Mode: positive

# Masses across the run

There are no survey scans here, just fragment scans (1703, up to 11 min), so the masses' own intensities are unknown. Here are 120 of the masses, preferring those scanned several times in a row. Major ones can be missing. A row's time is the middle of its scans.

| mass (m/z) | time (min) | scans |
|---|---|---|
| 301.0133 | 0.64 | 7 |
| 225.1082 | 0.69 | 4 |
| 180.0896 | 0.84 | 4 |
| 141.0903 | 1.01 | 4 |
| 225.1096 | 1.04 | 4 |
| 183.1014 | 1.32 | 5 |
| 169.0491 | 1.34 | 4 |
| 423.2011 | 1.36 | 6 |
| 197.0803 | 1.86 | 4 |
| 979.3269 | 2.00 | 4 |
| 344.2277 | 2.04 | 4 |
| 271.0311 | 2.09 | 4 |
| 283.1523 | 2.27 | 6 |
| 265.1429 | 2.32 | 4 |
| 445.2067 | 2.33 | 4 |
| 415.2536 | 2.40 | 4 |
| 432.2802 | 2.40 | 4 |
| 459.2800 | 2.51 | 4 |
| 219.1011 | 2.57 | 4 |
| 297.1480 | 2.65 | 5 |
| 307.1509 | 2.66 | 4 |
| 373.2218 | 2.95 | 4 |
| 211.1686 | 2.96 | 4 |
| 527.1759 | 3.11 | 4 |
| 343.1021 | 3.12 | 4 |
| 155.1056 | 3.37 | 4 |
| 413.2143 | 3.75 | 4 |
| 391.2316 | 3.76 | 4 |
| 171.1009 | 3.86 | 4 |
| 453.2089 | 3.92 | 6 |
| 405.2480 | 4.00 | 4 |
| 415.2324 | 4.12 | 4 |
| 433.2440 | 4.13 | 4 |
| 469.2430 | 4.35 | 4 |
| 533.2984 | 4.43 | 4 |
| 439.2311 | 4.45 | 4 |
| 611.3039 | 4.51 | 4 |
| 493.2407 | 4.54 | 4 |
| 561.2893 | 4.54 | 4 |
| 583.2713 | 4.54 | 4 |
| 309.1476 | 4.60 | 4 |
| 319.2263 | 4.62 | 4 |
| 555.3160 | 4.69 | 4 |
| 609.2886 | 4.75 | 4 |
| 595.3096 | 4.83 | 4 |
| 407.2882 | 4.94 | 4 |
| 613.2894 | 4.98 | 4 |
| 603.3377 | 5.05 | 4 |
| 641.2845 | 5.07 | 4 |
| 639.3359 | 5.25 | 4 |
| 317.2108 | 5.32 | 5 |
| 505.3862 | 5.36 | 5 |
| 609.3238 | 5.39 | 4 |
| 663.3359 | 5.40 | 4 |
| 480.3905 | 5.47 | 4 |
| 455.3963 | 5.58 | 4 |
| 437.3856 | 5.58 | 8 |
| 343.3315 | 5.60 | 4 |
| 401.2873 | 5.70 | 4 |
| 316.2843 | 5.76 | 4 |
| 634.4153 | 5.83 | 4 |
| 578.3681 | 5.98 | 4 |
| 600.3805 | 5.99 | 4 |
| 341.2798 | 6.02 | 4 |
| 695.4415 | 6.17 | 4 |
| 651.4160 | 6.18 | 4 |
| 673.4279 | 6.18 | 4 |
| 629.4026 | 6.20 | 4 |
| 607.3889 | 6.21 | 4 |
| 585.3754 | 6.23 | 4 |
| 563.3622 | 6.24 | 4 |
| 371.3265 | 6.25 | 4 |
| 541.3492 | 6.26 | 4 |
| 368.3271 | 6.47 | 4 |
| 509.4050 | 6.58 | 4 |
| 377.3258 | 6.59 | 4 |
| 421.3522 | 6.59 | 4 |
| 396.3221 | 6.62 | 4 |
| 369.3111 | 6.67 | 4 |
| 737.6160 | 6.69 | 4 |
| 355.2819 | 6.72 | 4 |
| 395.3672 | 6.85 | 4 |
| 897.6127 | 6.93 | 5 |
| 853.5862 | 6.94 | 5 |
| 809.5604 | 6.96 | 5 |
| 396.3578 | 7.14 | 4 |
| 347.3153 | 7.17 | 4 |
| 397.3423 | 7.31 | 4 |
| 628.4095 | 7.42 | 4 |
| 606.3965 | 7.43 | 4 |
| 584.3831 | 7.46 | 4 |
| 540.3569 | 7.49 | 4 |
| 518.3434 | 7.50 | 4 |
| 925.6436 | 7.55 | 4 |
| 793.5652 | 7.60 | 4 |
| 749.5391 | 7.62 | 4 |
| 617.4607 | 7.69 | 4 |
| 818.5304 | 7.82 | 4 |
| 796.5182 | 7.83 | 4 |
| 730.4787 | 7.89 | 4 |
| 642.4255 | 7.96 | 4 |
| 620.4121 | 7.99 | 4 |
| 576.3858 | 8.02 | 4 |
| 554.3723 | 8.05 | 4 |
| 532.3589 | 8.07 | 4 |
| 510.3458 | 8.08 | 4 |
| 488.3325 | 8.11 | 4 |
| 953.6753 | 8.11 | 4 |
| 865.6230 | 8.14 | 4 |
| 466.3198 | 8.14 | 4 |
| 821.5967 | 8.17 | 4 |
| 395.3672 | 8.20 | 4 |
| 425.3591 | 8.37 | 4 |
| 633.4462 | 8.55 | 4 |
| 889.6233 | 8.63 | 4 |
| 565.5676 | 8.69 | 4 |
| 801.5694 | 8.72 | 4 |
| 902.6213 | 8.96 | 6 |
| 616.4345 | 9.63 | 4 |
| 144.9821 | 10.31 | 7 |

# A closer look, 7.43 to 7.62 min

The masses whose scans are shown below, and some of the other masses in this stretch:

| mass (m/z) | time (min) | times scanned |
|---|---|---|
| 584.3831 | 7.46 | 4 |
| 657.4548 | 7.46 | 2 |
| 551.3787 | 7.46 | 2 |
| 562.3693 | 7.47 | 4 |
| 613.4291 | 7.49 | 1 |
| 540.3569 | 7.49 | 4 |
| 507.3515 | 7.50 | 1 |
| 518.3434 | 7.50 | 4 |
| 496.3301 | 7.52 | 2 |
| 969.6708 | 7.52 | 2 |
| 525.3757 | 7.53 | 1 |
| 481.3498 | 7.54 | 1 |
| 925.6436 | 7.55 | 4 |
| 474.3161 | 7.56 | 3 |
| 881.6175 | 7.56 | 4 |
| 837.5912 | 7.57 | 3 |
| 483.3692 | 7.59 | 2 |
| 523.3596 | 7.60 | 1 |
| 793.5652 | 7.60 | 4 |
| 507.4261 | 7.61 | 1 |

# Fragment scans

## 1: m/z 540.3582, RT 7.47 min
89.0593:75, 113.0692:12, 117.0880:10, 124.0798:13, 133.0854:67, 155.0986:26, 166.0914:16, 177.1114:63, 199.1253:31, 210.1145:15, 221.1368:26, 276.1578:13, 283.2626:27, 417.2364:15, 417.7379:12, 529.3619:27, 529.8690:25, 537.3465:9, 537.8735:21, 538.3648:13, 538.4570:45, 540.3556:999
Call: Best ion formula, uncertain: C28H52NaO8+. The selected precursor is its M+1 isotope peak.

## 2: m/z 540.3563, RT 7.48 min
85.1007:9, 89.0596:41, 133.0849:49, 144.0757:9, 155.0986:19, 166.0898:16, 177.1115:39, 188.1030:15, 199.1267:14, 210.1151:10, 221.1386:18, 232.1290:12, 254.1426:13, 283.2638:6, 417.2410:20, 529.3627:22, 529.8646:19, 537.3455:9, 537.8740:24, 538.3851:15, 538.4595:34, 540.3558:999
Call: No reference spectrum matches. Formula: undetermined. Small ions: 144.0757 C5H10N3O2+, 89.0596 C4H9O2+, 85.1007 C6H13+.

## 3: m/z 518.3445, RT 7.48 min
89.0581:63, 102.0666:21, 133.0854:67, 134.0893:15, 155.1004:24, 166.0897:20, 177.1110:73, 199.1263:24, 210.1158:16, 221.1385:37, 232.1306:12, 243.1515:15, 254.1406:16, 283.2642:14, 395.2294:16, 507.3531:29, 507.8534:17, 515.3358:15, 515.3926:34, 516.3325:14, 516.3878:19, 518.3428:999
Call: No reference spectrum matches. Formula: undetermined. Small ions: 133.0854 C6H13O3+.

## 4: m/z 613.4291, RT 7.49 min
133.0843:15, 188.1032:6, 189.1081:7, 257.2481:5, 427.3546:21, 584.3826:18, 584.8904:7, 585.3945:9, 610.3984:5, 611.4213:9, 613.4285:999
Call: The ion is C32H62NaO9+. This scan alone may not settle the call.

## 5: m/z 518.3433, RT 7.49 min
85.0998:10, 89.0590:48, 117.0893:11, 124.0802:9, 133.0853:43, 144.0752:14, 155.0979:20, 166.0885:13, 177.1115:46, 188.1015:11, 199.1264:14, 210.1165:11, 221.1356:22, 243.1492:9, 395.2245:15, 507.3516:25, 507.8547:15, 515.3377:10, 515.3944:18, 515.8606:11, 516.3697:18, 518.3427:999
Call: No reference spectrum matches. Formula: undetermined. Small ions: 133.0853 C6H13O3+, 89.0590 C4H9O2+.

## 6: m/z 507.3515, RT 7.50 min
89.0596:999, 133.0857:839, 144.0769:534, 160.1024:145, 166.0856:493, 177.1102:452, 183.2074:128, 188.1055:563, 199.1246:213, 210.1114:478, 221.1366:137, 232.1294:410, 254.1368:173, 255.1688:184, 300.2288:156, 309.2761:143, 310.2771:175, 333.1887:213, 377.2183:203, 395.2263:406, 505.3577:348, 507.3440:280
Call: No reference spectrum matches. Formula: undetermined. Small ions: 133.0857 C6H13O3+, 89.0596 C4H9O2+.

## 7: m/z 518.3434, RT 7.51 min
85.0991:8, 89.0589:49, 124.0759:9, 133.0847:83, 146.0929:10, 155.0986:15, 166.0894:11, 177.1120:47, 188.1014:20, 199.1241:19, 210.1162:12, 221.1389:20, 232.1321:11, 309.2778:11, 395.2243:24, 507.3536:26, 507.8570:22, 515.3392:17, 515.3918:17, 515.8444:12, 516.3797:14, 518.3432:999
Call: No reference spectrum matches. Formula: undetermined. Small ions: 89.0589 C4H9O2+.

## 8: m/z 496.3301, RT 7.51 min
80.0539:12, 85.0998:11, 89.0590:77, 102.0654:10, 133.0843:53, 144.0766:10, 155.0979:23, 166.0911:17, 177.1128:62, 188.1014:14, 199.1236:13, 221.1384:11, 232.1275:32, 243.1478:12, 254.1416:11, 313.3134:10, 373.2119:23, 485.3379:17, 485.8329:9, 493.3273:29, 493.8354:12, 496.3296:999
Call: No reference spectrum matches. Formula: undetermined. Small ions: 102.0654 C3H8N3O+, 89.0590 C4H9O2+.

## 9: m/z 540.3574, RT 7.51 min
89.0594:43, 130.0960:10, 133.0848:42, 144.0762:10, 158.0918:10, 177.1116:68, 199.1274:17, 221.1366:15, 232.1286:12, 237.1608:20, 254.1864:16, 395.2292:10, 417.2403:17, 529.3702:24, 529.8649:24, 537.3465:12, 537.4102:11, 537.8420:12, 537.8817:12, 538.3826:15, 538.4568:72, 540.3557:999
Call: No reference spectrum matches. Formula: undetermined. Small ions: 158.0918 C6H12N3O2+, 144.0762 C5H10N3O2+, 89.0594 C4H9O2+.

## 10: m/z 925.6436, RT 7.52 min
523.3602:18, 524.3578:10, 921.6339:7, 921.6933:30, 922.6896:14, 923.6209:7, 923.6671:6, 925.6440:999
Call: Best ion formula, uncertain: C46H94NaO16+. Another ion of the same compound would help confirm this.

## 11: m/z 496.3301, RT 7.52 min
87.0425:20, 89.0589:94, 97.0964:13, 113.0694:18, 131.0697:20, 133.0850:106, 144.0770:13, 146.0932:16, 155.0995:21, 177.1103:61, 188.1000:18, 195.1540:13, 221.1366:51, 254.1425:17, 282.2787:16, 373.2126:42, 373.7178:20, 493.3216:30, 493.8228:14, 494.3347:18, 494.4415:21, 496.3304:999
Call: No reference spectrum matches. Formula: undetermined. Small ions: 131.0697 C6H11O3+, 89.0589 C4H9O2+.

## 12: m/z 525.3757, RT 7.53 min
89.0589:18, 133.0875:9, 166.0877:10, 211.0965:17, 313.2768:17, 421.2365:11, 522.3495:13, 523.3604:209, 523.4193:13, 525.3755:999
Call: The ion is C28H54NaO7+. This scan alone may not settle the call.

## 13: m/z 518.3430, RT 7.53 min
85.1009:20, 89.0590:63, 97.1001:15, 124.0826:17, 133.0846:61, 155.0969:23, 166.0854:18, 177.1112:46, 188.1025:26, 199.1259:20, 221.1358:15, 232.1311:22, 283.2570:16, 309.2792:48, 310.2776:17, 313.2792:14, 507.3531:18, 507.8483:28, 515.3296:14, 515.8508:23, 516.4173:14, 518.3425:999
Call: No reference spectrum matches. Formula: undetermined. Small ions: 97.1001 C7H13+, 89.0590 C4H9O2+, 85.1009 C6H13+.

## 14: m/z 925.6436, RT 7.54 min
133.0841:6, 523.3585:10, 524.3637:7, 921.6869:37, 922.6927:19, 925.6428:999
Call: Best ion formula, uncertain: C46H94NaO16+. Another ion of the same compound would help confirm this.

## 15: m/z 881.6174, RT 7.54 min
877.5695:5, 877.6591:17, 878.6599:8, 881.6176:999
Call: Best ion formula, uncertain: C44H90NaO15+. Another ion of the same compound would help confirm this.

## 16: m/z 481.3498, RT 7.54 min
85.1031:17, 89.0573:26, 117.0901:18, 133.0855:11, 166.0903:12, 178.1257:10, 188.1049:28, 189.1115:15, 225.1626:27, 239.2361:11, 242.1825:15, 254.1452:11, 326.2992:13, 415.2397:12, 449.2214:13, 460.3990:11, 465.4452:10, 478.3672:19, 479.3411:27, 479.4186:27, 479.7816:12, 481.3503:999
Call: The ion is C26H50NaO6+. Another ion of the same compound would help confirm this.

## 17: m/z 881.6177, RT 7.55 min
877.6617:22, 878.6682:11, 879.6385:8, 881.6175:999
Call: Best ion formula, uncertain: C44H90NaO15+. Another ion of the same compound would help confirm this.

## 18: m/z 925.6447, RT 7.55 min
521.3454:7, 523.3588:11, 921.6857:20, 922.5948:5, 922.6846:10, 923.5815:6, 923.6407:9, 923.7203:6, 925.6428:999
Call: Best ion formula, uncertain: C46H94NaO16+. Another ion of the same compound would help confirm this.

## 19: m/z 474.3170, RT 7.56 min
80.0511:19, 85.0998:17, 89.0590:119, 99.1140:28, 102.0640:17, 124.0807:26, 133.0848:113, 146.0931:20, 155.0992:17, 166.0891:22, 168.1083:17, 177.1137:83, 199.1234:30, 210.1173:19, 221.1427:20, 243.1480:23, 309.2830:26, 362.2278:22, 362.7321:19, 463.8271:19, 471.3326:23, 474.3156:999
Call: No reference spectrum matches. Formula: undetermined. Small ions: 89.0590 C4H9O2+.

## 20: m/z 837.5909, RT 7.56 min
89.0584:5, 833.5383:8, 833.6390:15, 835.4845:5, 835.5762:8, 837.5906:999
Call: Best ion formula, uncertain: C42H86NaO14+. Another ion of the same compound would help confirm this.

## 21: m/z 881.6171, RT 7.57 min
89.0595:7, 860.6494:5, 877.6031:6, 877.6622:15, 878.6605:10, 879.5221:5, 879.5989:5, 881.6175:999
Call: Best ion formula, uncertain: C44H90NaO15+. Another ion of the same compound would help confirm this.

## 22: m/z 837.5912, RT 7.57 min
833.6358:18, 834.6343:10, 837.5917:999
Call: Best ion formula, uncertain: C42H86NaO14+. Another ion of the same compound would help confirm this.

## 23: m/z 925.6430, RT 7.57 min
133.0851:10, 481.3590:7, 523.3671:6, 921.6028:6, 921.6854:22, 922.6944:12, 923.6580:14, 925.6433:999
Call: Best ion formula, uncertain: C46H94NaO16+. Another ion of the same compound would help confirm this.

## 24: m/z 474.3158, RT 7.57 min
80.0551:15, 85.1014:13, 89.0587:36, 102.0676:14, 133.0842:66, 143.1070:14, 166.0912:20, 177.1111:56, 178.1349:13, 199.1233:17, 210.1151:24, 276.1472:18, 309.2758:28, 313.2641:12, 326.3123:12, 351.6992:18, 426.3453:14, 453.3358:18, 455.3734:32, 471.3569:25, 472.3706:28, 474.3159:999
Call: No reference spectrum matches. Formula: undetermined. Small ions: 89.0587 C4H9O2+, 85.1014 C6H13+.

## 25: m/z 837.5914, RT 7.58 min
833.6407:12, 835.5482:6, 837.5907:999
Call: Best ion formula, uncertain: C42H86NaO14+. Another ion of the same compound would help confirm this.

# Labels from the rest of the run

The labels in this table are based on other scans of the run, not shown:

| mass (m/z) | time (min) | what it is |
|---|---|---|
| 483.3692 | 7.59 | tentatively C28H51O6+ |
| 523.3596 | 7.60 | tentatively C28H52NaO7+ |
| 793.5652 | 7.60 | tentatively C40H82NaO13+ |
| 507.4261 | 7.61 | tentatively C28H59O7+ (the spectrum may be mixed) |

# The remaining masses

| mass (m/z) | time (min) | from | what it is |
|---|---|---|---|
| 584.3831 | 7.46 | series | likely an ethoxylated polymer, in a series 44.026 Da apart in neutral mass |
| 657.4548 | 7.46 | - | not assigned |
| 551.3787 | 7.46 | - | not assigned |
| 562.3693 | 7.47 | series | likely an ethoxylated polymer, in a series 44.026 Da apart in neutral mass |
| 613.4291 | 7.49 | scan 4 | probably C32H62NaO9+ |
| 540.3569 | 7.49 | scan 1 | perhaps an isotope peak of C28H52NaO8+, in a PEG-type series, so probably a contaminant |
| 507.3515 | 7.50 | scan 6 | not assigned |
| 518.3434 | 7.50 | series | likely an ethoxylated polymer, in a series 44.026 Da apart in neutral mass |
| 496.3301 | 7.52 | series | likely an ethoxylated polymer, in a series 44.026 Da apart in neutral mass |
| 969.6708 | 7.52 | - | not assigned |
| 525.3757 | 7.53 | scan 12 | probably C28H54NaO7+ |
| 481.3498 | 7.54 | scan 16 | probably C26H50NaO6+ |
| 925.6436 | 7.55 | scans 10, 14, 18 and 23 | tentatively C46H94NaO16+ |
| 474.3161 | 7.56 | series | likely an ethoxylated polymer, in a series 44.026 Da apart in neutral mass |
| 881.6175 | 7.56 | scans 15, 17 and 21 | tentatively C44H90NaO15+ |
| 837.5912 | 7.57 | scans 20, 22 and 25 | tentatively C42H86NaO14+ |